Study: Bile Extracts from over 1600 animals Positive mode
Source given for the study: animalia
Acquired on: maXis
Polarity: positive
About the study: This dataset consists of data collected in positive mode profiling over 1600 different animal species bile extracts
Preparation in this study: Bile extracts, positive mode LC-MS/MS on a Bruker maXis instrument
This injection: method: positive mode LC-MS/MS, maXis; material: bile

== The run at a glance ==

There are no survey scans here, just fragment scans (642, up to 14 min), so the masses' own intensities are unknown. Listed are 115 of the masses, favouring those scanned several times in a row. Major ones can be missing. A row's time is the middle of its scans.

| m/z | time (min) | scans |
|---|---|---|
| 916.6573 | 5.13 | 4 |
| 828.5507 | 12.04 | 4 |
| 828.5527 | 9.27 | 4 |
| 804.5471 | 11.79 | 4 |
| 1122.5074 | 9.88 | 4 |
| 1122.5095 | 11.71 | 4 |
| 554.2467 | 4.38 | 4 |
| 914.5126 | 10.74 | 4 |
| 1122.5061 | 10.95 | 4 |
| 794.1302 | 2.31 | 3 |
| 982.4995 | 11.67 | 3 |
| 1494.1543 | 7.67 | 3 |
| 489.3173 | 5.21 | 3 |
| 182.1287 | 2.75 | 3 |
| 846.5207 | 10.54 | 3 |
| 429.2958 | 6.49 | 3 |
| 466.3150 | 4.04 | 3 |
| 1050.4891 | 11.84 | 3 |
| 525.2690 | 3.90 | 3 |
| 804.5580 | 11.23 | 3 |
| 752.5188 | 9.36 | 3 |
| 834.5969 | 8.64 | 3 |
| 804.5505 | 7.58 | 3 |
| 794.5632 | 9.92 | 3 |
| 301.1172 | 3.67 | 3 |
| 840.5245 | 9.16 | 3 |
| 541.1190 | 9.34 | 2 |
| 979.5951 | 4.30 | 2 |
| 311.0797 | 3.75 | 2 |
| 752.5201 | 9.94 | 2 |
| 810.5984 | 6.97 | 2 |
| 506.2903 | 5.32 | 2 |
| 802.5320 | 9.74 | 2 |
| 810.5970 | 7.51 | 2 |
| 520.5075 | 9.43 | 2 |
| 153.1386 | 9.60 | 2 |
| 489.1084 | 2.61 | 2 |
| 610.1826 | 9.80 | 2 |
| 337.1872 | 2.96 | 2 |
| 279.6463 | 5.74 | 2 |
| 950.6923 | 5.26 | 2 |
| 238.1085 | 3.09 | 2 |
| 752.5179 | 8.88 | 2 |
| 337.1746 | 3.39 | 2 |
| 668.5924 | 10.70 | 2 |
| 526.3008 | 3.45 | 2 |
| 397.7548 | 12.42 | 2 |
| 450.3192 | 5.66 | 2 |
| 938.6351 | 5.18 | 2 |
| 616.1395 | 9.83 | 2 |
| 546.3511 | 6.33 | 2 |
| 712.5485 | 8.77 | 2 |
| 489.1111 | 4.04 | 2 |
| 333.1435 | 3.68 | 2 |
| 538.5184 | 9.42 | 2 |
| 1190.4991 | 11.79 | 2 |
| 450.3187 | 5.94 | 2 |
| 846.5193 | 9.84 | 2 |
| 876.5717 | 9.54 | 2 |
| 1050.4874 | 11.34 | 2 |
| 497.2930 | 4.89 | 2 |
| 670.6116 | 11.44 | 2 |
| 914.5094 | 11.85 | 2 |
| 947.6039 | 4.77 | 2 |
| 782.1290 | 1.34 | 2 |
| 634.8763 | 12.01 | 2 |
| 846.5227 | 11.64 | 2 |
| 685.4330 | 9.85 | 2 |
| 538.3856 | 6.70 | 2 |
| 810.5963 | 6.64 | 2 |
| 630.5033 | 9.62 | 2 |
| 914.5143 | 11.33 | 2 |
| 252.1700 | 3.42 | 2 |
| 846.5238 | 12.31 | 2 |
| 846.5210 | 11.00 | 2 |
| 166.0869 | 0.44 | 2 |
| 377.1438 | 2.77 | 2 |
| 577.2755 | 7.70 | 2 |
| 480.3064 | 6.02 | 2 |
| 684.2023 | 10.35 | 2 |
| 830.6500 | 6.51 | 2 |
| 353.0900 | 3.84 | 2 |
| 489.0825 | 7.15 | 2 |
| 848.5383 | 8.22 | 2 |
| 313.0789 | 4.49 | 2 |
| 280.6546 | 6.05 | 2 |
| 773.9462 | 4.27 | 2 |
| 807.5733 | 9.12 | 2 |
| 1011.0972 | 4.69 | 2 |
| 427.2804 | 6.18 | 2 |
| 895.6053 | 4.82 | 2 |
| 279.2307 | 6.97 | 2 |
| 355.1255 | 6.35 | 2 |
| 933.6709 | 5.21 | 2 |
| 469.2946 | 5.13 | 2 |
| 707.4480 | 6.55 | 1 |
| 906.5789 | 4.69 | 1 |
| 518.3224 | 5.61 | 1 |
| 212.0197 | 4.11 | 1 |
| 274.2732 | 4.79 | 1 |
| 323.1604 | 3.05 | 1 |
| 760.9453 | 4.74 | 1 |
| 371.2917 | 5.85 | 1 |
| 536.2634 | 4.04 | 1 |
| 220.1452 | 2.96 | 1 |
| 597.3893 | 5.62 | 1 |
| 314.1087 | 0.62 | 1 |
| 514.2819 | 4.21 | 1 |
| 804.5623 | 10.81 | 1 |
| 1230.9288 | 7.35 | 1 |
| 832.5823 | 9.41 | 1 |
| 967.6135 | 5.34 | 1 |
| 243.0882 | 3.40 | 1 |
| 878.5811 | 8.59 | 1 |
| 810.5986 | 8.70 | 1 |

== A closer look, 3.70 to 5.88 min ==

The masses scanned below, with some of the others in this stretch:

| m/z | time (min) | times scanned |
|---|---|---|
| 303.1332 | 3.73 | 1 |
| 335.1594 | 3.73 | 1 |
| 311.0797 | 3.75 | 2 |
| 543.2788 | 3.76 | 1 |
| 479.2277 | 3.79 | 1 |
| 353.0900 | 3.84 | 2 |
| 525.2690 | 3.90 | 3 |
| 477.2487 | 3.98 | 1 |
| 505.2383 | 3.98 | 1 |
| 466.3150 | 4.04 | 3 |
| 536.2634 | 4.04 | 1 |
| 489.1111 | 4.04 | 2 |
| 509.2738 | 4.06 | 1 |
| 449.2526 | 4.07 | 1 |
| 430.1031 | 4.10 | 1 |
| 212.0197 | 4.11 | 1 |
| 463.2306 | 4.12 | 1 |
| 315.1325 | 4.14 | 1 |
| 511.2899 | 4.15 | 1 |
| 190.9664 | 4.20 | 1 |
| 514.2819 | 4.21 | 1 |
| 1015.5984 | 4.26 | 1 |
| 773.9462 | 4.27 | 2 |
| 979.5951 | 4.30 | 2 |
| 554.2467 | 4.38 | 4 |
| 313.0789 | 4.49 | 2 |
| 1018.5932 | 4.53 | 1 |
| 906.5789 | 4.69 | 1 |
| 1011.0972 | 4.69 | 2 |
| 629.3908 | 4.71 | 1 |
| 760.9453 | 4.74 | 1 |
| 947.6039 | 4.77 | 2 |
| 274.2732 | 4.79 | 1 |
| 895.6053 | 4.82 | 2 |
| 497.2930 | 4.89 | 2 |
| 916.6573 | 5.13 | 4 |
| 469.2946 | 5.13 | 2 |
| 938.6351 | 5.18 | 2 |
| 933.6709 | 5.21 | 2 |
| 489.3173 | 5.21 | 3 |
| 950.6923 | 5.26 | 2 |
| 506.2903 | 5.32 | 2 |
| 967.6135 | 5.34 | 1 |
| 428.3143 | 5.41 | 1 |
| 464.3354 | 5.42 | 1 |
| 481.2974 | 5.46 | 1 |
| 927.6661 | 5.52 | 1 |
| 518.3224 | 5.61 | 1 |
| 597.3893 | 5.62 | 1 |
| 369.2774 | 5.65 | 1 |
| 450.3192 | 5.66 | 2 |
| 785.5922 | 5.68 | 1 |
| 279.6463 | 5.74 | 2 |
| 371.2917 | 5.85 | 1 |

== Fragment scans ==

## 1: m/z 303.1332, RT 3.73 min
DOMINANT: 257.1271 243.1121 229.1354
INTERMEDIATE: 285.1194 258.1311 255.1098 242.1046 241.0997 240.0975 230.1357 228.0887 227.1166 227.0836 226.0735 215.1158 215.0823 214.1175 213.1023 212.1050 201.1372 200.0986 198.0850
C16H19N2O4+; most likely C16H18N2O4 as [M+H]+. No structure assigned.
Ranked candidates for C16H18N2O4 [M+H]+: C=CC1=C(C)C(=O)NC1=CC1=C(C)C(CCC(=O)O)C(=O)N1 0.14 | C=CC1=C(C)C(=CC2=C(C)C(CCC(=O)O)C(=O)N2)NC1=O 0.13 | none of these 0.73
Annotated peaks: 201.1372 = C13H17N2+ | 212.1050 = C11H16O4+• | 213.1023 = C13H13N2O+ | 215.0823 = C12H11N2O2+ | 226.0735 = C13H10N2O2+• | 227.1166 = C14H15N2O+ | 228.0887 = C13H12N2O2+• | 242.1046 = C14H14N2O2+• | 243.1121 = C14H15N2O2+ | 257.1271 = C15H17N2O2+

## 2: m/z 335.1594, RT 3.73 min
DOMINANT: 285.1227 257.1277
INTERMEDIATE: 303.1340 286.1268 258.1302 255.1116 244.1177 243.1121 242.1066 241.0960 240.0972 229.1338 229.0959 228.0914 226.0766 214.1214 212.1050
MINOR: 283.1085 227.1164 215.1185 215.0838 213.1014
C17H23N2O5+; most likely C17H22N2O5 as [M+H]+. No structure assigned.
Annotated peaks: 213.1014 = C13H13N2O+ | 214.1214 = C14H16NO+ | 227.1164 = C14H15N2O+ | 229.0959 = C13H13N2O2+ | 229.1338 = C14H17N2O+ | 241.0960 = C14H13N2O2+ | 243.1121 = C14H15N2O2+ | 255.1116 = C15H15N2O2+ | 257.1277 = C15H17N2O2+ | 285.1227 = C16H17N2O3+ | 303.1340 = C16H19N2O4+

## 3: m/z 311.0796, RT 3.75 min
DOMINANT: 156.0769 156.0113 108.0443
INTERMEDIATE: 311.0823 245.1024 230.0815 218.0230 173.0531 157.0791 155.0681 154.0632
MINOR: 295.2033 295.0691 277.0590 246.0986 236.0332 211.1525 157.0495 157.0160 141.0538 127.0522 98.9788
Likely Sulfadimethoxine, COc1cc(NS(=O)(=O)c2ccc(N)cc2)nc(OC)n1 (C12H14N4O4S, [M+H]+). Likely class: Benzene and substituted derivatives.
Ranked candidates for C12H14N4O4S [M+H]+: Sulfadimethoxine, COc1cc(NS(=O)(=O)c2ccc(N)cc2)nc(OC)n1 0.76 | sulphamoprine, COc1cc(OC)nc(NS(=O)(=O)c2ccc(N)cc2)n1 0.09 | Sulfadoxine, COc1ncnc(NS(=O)(=O)c2ccc(N)cc2)c1OC 0.05 | none of these 0.10
Annotated peaks: 108.0443 = C6H6NO+ | 156.0113 = C6H6NO2S+ (*S(=O)(=O)c1ccc(N)cc1) | 156.0769 = C6H10N3O2+ (*Nc1cc(OC)nc(OC)n1) | 218.0230 = C6H8N3O4S+ (*S(=O)(=O)Nc1cc(OC)nc(OC)n1) | 245.1024 = C12H13N4O2+ | 311.0823 = C12H15N4O4S+ precursor

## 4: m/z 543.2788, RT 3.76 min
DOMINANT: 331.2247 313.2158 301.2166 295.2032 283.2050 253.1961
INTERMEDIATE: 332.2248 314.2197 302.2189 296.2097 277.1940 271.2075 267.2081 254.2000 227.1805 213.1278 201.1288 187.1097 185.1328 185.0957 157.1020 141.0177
C27H43O11+; most likely C27H42O11 as [M+H]+. No structure assigned. Likely class: Steroids and steroid derivatives.
Ranked candidates for C27H42O11 [M+H]+: CC12CCC(OC3OC(C(=O)O)C(O)C(O)C3O)CC1CCC1C2C(O)CC2(C)C1CCC2(O)C(=O)CO 0.08 | CC12CCC(O)CC1CCC1C2C(O)CC2(C)C1CCC2(O)C(=O)COC1OC(C(=O)O)C(O)C(O)C1O 0.07 | none of these 0.85
Annotated peaks: 141.0177 = C6H5O4+ | 157.1020 = C12H13+ | 185.0957 = C13H13O+ | 185.1328 = C14H17+ | 213.1278 = C15H17O+ | 227.1805 = C17H23+ | 253.1961 = C19H25+ | 277.1940 = C21H25+ | 283.2050 = C20H27O+ | 295.2032 = C21H27O+ | 301.2166 = C20H29O2+ | 313.2158 = C21H29O2+ | 331.2247 = C21H31O3+

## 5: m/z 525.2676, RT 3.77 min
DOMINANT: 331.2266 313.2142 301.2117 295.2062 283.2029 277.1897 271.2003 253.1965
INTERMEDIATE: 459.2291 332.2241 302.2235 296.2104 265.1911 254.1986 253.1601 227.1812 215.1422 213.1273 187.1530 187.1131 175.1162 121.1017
The ion is C27H41O10+. This scan alone may not settle the call.

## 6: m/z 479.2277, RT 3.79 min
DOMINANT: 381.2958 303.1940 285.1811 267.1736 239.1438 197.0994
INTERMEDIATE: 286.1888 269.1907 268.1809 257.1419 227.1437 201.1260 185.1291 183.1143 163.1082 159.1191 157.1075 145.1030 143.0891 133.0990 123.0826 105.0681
The ion is C25H35O9+. Some main peaks are unassigned, so the spectrum may be mixed.

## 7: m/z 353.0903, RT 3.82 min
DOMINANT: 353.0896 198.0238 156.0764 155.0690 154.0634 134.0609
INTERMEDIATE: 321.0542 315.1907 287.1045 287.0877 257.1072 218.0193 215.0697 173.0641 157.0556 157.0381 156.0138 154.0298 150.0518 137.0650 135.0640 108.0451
C14H17N4O5S+; most likely C14H16N4O5S as [M+H]+. No structure assigned. Likely class: Benzene and substituted derivatives.
Ranked candidates for C14H16N4O5S [M+H]+: COc1cc(NS(=O)(=O)c2ccc(NC(C)=O)cc2)nc(OC)n1 0.44 | N4-Acetylsulfadimethoxine, COc1cc(OC)nc(NS(=O)(=O)c2ccc(NC(C)=O)cc2)n1 0.31 | N4-Acetylsulfadoxine, COc1ncnc(NS(=O)(=O)c2ccc(NC(C)=O)cc2)c1OC 0.12 | none of these 0.13
Annotated peaks: 108.0451 = C6H6NO+ | 134.0609 = C8H8NO+ | 156.0764 = C6H10N3O2+ | 173.0641 = C8H13O2S+ | 198.0238 = C11H6N2S+• | 287.0877 = C14H13N3O4+• | 353.0896 = C14H17N4O5S+ precursor

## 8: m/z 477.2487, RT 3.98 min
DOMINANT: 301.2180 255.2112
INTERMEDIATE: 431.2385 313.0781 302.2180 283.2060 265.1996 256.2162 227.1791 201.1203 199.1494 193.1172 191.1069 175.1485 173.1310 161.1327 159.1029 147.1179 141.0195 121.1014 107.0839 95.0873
Best ion formula, uncertain: C26H37O8+.
Annotated peaks: 121.1014 = C9H13+ | 147.1179 = C11H15+ | 161.1327 = C12H17+ | 173.1310 = C13H17+ | 175.1485 = C13H19+ | 191.1069 = C12H15O2+ | 199.1494 = C15H19+ | 227.1791 = C17H23+ | 255.2112 = C19H27+ | 265.1996 = C13H29O5+ | 283.2060 = C20H27O+ | 301.2180 = C20H29O2+

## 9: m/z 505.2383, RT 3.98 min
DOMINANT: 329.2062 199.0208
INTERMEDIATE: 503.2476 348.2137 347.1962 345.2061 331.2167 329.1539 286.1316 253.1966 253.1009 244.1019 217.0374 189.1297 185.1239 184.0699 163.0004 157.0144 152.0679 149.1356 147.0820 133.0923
Best ion formula, uncertain: C25H38NaO9+.
Annotated peaks: 163.0004 = C6H4NaO4+ | 199.0208 = C6H8NaO6+ | 253.1009 = C20H13+ | 253.1966 = C19H25+ | 329.2062 = C19H30NaO3+ | 345.2061 = C21H29O4+

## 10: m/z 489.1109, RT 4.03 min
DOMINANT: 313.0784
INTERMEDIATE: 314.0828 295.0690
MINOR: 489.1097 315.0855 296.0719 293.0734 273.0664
Best ion formula, uncertain: C20H20F3N2O9+. Likely class: Organooxygen compounds.
Ranked candidates for C20H19F3N2O9 [M+H]+: Cc1c(Nc2ncc(O)cc2C(=O)OC2OC(C(=O)O)C(O)C(O)C2O)cccc1C(F)(F)F 0.14 | none of these 0.86

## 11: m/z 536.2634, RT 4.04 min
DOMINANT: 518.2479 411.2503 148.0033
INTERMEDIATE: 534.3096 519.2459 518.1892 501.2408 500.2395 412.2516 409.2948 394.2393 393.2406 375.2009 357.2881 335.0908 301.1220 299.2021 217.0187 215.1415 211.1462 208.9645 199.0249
C26H43NNaO7S+; most likely C26H43NO7S as [M+Na]+. No structure assigned. Likely class: Steroids and steroid derivatives.
Ranked candidates for C26H43NO7S [M+Na]+: 7-oxo-taurodeoxycholate, CC(CCC(=O)NCCS(=O)(=O)O)C1CCC2C3C(=O)CC4CC(O)CCC4(C)C3CC(O)C12C 0.18 | none of these 0.82
Annotated peaks: 199.0249 = C8H7O6+ | 301.1220 = C16H22NaO2S+ | 335.0908 = C15H20NaO5S+

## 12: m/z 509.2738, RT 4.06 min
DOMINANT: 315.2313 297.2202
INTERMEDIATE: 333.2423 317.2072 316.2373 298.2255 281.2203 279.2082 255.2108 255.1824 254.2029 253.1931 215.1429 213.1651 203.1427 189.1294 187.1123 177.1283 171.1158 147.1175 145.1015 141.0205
Level 4: C27H41O9+.
Annotated peaks: 145.1015 = C11H13+ | 147.1175 = C11H15+ | 171.1158 = C13H15+ | 177.1283 = C12H17O+ | 187.1123 = C13H15O+ | 203.1427 = C14H19O+ | 213.1651 = C16H21+ | 215.1429 = C15H19O+ | 253.1931 = C19H25+ | 255.2108 = C19H27+ | 297.2202 = C21H29O+ | 315.2313 = C21H31O2+ | 333.2423 = C21H33O3+

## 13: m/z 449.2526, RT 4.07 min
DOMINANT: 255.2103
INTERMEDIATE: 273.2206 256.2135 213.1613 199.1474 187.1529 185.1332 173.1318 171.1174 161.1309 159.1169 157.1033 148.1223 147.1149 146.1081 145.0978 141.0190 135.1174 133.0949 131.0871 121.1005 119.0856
Tentatively Androsterone glucuronide, CC12CCC3C(CCC4CC(OC5OC(C(=O)O)C(O)C(O)C5O)CCC43C)C1CCC2=O or a related isomer (C25H38O8, [M+H-H2O]+). This scan alone may not settle the call.
Annotated peaks: 119.0856 = C9H11+ | 121.1005 = C9H13+ | 135.1174 = C10H15+ | 141.0190 = C6H5O4+ | 159.1169 = C12H15+ | 171.1174 = C13H15+ | 173.1318 = C13H17+ | 185.1332 = C14H17+ | 199.1474 = C15H19+ | 255.2103 = C19H27+ | 273.2206 = C19H29O+

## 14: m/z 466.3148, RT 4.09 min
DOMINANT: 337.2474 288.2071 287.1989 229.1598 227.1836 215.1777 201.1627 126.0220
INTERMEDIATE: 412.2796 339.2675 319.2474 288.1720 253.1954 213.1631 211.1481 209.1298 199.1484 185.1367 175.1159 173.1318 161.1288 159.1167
C26H44NO6+; most likely C26H43NO6 as [M+H]+. No structure assigned. Likely class: Steroids and steroid derivatives.
Ranked candidates for C26H43NO6 [M+H]+: CC(CCC(=O)NCC(=O)O)C1CCC2C3(O)CCC4CC(O)CCC4(C)C3CC(O)C12C 0.10 | glycohyocholic acid, CC(CCC(=O)NCC(=O)O)C1CCC2C3C(O)C(O)C4CC(O)CCC4(C)C3CCC12C 0.06 | glycocholic acid, CC(CCC(=O)NCC(=O)O)C1CCC2C3C(O)CC4CC(O)CCC4(C)C3CC(O)C12C 0.05 | CC(CCC(=O)NCC(=O)O)C1CCC2C3CC(O)C4CC(O)CCC4(C)C3CC(O)C12C 0.03 | none of these 0.76
Annotated peaks: 159.1167 = C12H15+ | 173.1318 = C13H17+ | 199.1484 = C15H19+ | 201.1627 = C15H21+ | 211.1481 = C16H19+ | 213.1631 = C16H21+ | 215.1777 = C16H23+ | 229.1598 = C16H21O+ | 253.1954 = C19H25+ | 287.1989 = C19H27O2+ | 288.1720 = C18H24O3+• | 288.2071 = C19H28O2+• | 319.2474 = C17H35O5+ | 339.2675 = C24H35O+ | 412.2796 = C23H40O6+•

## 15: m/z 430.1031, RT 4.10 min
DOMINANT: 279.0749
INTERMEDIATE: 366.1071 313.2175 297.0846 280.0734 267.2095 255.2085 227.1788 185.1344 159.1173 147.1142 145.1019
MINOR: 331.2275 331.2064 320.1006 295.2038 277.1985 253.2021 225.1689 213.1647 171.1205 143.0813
Fragments with one fitting formula: 159.1173 C12H15+, 145.1019 C11H13+. No confident formula. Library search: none.

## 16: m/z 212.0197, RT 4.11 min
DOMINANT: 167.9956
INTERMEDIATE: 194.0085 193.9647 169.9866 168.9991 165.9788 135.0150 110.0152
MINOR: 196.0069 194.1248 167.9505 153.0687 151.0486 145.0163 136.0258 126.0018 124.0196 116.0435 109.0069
The ion is C9H10NOS2+. This scan alone may not settle the call. Some main peaks are unassigned, so the spectrum may be mixed.

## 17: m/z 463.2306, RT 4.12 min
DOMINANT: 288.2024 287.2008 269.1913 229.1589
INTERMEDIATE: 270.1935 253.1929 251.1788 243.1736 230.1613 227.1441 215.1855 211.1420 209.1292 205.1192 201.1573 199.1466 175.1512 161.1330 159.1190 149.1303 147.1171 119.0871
Best ion formula, uncertain: C25H35O8+.
Ranked candidates for C25H34O8 [M+H]+: 6-dehydrotestosterone 17-glucosiduronic acid, CC12CCC(=O)C=C1C=CC1C2CCC2(C)C(OC3OC(C(=O)O)C(O)C(O)C3O)CCC12 0.07 | CC12CCC3C(CC=C4C=C(OC5OC(C(=O)O)C(O)C(O)C5O)CCC43C)C1CCC2=O 0.06 | none of these 0.87
Annotated peaks: 147.1171 = C11H15+ | 161.1330 = C12H17+ | 199.1466 = C15H19+ | 227.1441 = C16H19O+ | 229.1589 = C16H21O+ | 243.1736 = C17H23O+ | 251.1788 = C19H23+ | 253.1929 = C19H25+ | 269.1913 = C19H25O+ | 287.2008 = C19H27O2+

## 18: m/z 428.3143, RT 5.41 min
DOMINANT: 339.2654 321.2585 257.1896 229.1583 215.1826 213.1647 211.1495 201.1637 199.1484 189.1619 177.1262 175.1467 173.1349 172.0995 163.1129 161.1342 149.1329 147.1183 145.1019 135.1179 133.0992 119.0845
The ion is C27H42NO3+. Likely class: Steroids and steroid derivatives.
Annotated peaks: 119.0845 = C9H11+ | 135.1179 = C10H15+ | 145.1019 = C11H13+ | 149.1329 = C11H17+ | 175.1467 = C13H19+ | 177.1262 = C12H17O+ | 199.1484 = C15H19+ | 201.1637 = C15H21+ | 211.1495 = C16H19+ | 213.1647 = C16H21+ | 229.1583 = C16H21O+ | 257.1896 = C18H25O+ | 321.2585 = C24H33+ | 339.2654 = C24H35O+

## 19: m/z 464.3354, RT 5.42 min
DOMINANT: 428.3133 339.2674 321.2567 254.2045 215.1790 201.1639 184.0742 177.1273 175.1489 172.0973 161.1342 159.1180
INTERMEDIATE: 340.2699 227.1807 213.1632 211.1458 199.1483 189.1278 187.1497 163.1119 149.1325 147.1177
C27H46NO5+ fits the precursor's mass; [M+H]+ of C27H45NO5. Structure not assigned.
Annotated peaks: 147.1177 = C11H15+ | 149.1325 = C11H17+ | 163.1119 = C11H15O+ | 172.0973 = C8H14NO3+ | 175.1489 = C13H19+ | 177.1273 = C12H17O+ | 189.1278 = C13H17O+ | 199.1483 = C15H19+ | 201.1639 = C15H21+ | 213.1632 = C16H21+ | 215.1790 = C16H23+ | 227.1807 = C17H23+ | 254.2045 = C19H26+• | 321.2567 = C24H33+ | 339.2674 = C24H35O+ | 428.3133 = C27H42NO3+

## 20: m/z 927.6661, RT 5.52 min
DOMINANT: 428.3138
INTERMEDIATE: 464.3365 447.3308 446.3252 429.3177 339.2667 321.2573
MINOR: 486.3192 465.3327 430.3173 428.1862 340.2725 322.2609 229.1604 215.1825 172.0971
The ion is C54H91N2O10+. Likely class: Steroids and steroid derivatives.
Ranked candidates for C27H45NO5 [2M+H]+: COC(=O)CNC(=O)CCC(C)C1CCC2C3C(O)CC4CC(O)CCC4(C)C3CCC12C 0.13 | Sarcoursodeoxycholic acid, CC(CCC(=O)N(C)CC(=O)O)C1CCC2C3C(O)CC4CC(O)CCC4(C)C3CCC12C 0.10 | Ala-HDCA, CC(NC(=O)CCC(C)C1CCC2C3CC(O)C4CC(O)CCC4(C)C3CCC12C)C(=O)O (in silico) 0.07 | Alanine conjugated chenodeoxycholic acid, CC(NC(=O)CCC(C)C1CCC2C3C(O)CC4CC(O)CCC4(C)C3CCC12C)C(=O)O 0.05 | none of these 0.65
Annotated peaks: 321.2573 = C24H33+ | 339.2667 = C24H35O+ | 428.3138 = C27H42NO3+ | 446.3252 = C27H44NO4+ | 464.3365 = C27H46NO5+

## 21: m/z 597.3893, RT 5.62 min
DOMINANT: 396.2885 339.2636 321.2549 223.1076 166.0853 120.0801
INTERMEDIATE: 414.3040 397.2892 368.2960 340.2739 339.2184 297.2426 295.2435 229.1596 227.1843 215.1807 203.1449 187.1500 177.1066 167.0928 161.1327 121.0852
C35H53N2O6+; most likely C35H52N2O6 as [M+H]+. No structure assigned. Likely class: Steroids and steroid derivatives.
Ranked candidates for C35H52N2O6 [M+H]+: CC(CCC(=O)NCC(=O)NC(Cc1ccccc1)C(=O)O)C1CCC2C3CCC4CC(O)CCC4(C)C3CC(O)C12C (in silico) 0.16 | CC(CCC(=O)NCC(=O)NC(Cc1ccccc1)C(=O)O)C1CCC2C3C(O)CC4CC(O)CCC4(C)C3CCC12C (in silico) 0.04 | none of these 0.80
Annotated peaks: 120.0801 = C8H10N+ | 161.1327 = C12H17+ | 166.0853 = C9H12NO2+ | 215.1807 = C16H23+ | 223.1076 = C11H15N2O3+ | 229.1596 = C16H21O+ | 295.2435 = C22H31+ | 297.2426 = C18H33O3+ | 339.2636 = C19H35N2O3+ | 368.2960 = C25H38NO+ | 396.2885 = C26H38NO2+ | 414.3040 = C29H38N2+•

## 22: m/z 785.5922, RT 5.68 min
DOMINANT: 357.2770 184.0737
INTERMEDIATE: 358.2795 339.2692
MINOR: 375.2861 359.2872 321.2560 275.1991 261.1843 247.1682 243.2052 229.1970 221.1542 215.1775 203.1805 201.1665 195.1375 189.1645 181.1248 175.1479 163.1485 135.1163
Neutral formula C24H40O4 ([2M+H]+); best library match ChenoDeoxyCholic acid, SMILES CC(CCC(=O)O)C1CCC2C3C(O)CC4CC(O)CCC4(C)C3CCC12C. Ambiguous: Hyodeoxycholic acid (CC(CCC(=O)O)C1CCC2C3CC(O)C4CC(O)CCC4(C)C3CCC12C) fits too. Class: Steroids and steroid derivatives.
Annotated peaks: 135.1163 = C10H15+ | 163.1485 = C12H19+ | 175.1479 = C13H19+ | 189.1645 = C14H21+ | 195.1375 = C12H19O2+ | 203.1805 = C15H23+ | 215.1775 = C16H23+ | 221.1542 = C14H21O2+ | 247.1682 = C16H23O2+ | 261.1843 = C17H25O2+ | 275.1991 = C18H27O2+ | 321.2560 = C24H33+ | 339.2692 = C24H35O+ | 357.2770 = C24H37O2+ | 375.2861 = C24H39O3+

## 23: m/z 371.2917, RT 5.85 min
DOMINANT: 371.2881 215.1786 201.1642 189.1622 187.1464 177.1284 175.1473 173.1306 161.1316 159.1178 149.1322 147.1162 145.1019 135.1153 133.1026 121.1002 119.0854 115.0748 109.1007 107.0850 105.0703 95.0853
Level 2: C25H42O4 | [M+H-2H2O]+ | COC(=O)CCC(C)C1CCC2C3C(O)CC4CC(O)CCC4(C)C3CCC12C Stereochemistry is not determined. Class: Lipids and lipid-like molecules / Steroids and steroid derivatives.
Annotated peaks: 95.0853 = C7H11+ | 105.0703 = C8H9+ | 107.0850 = C8H11+ | 109.1007 = C8H13+ | 115.0748 = C6H11O2+ (*C(C)CCC(=O)OC) | 119.0854 = C9H11+ | 121.1002 = C9H13+ | 145.1019 = C11H13+ | 147.1162 = C11H15+ | 149.1322 = C11H17+ | 159.1178 = C12H15+ | 161.1316 = C12H17+ | 175.1473 = C13H19+ | 177.1284 = C12H17O+ | 187.1464 = C14H19+ | 189.1622 = C14H21+ | 201.1642 = C15H21+ | 215.1786 = C16H23+

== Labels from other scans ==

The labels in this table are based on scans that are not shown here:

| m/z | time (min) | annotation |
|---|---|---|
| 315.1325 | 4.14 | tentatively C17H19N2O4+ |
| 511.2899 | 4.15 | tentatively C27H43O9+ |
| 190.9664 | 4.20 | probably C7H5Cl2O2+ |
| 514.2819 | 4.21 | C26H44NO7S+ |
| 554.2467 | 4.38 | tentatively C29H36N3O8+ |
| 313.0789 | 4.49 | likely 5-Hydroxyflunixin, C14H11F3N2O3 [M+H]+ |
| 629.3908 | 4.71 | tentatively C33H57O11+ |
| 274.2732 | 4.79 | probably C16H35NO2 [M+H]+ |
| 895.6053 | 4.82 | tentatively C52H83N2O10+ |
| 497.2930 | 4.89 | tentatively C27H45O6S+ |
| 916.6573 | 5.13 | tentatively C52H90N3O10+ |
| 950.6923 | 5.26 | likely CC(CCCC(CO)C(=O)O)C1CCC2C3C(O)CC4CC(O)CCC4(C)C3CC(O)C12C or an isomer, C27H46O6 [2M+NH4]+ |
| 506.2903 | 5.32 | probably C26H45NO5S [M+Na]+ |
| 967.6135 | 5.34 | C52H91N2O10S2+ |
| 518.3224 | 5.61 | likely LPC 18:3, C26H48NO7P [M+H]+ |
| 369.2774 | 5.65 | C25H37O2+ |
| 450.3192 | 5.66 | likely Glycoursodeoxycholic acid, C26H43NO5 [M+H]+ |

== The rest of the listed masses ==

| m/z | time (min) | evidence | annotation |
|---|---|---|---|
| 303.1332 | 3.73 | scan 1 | probably C16H18N2O4 [M+H]+ |
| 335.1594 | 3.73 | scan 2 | probably C17H22N2O5 [M+H]+ |
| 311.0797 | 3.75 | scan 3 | likely Sulfadimethoxine, C12H14N4O4S [M+H]+, often an added standard |
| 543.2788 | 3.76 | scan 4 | probably C27H42O11 [M+H]+ |
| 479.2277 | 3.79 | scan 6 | probably C25H35O9+ (the spectrum may be mixed) |
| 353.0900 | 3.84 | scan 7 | probably C14H16N4O5S [M+H]+ |
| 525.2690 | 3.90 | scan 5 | probably C27H41O10+ |
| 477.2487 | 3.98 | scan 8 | tentatively C26H37O8+ |
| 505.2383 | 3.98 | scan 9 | tentatively C25H38NaO9+ |
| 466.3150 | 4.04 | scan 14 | probably C26H43NO6 [M+H]+ |
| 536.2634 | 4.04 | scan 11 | probably C26H43NO7S [M+Na]+ |
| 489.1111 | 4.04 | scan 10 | tentatively C20H20F3N2O9+ |
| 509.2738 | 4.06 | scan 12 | C27H41O9+ |
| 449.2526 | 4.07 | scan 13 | tentatively Androsterone glucuronide or an isomer, C25H38O8 [M+H-H2O]+ |
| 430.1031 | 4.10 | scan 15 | no label |
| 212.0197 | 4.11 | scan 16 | probably C9H10NOS2+ (the spectrum may be mixed) |
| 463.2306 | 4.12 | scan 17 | tentatively C25H35O8+ |
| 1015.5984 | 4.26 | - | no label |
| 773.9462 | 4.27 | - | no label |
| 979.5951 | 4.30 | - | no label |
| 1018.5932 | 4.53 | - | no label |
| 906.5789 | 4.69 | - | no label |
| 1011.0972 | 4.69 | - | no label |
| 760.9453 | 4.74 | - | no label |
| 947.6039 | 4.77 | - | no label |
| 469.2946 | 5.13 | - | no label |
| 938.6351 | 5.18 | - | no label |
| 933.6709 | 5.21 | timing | probably [2M+H]+ of the molecule that gives 950.6923 (C27H46O6) |
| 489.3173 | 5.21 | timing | probably [M+Na]+ of the molecule that gives 950.6923 (C27H46O6) |
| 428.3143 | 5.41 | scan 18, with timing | probably [M+H-2H2O]+ of the molecule that gives 464.3354 (C27H45NO5) |
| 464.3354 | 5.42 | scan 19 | probably C27H45NO5 [M+H]+ |
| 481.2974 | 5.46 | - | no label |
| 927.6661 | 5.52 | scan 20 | C54H91N2O10+ |
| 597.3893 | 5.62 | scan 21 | probably C35H52N2O6 [M+H]+ |
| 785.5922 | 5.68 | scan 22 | putatively ChenoDeoxyCholic acid or an isomer, C24H40O4 [2M+H]+ |
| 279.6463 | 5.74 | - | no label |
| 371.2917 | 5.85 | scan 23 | putatively COC(=O)CCC(C)C1CCC2C3C(O)CC4CC(O)CCC4(C)C3CCC12C, C25H42O4 [M+H-2H2O]+ |

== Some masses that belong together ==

- At 5.26 min, 3 masses probably come from one molecule, likely CC(CCCC(CO)C(=O)O)C1CCC2C3C(O)CC4CC(O)CCC4(C)C3CC(O)C12C or an isomer (C27H46O6): 950.6923 [2M+NH4]+, 489.3173 [M+Na]+ and 933.6709 [2M+H]+.
- At 5.42 min, 2 masses probably come from one molecule, C27H45NO5: 464.3354 [M+H]+ and 428.3143 [M+H-2H2O]+.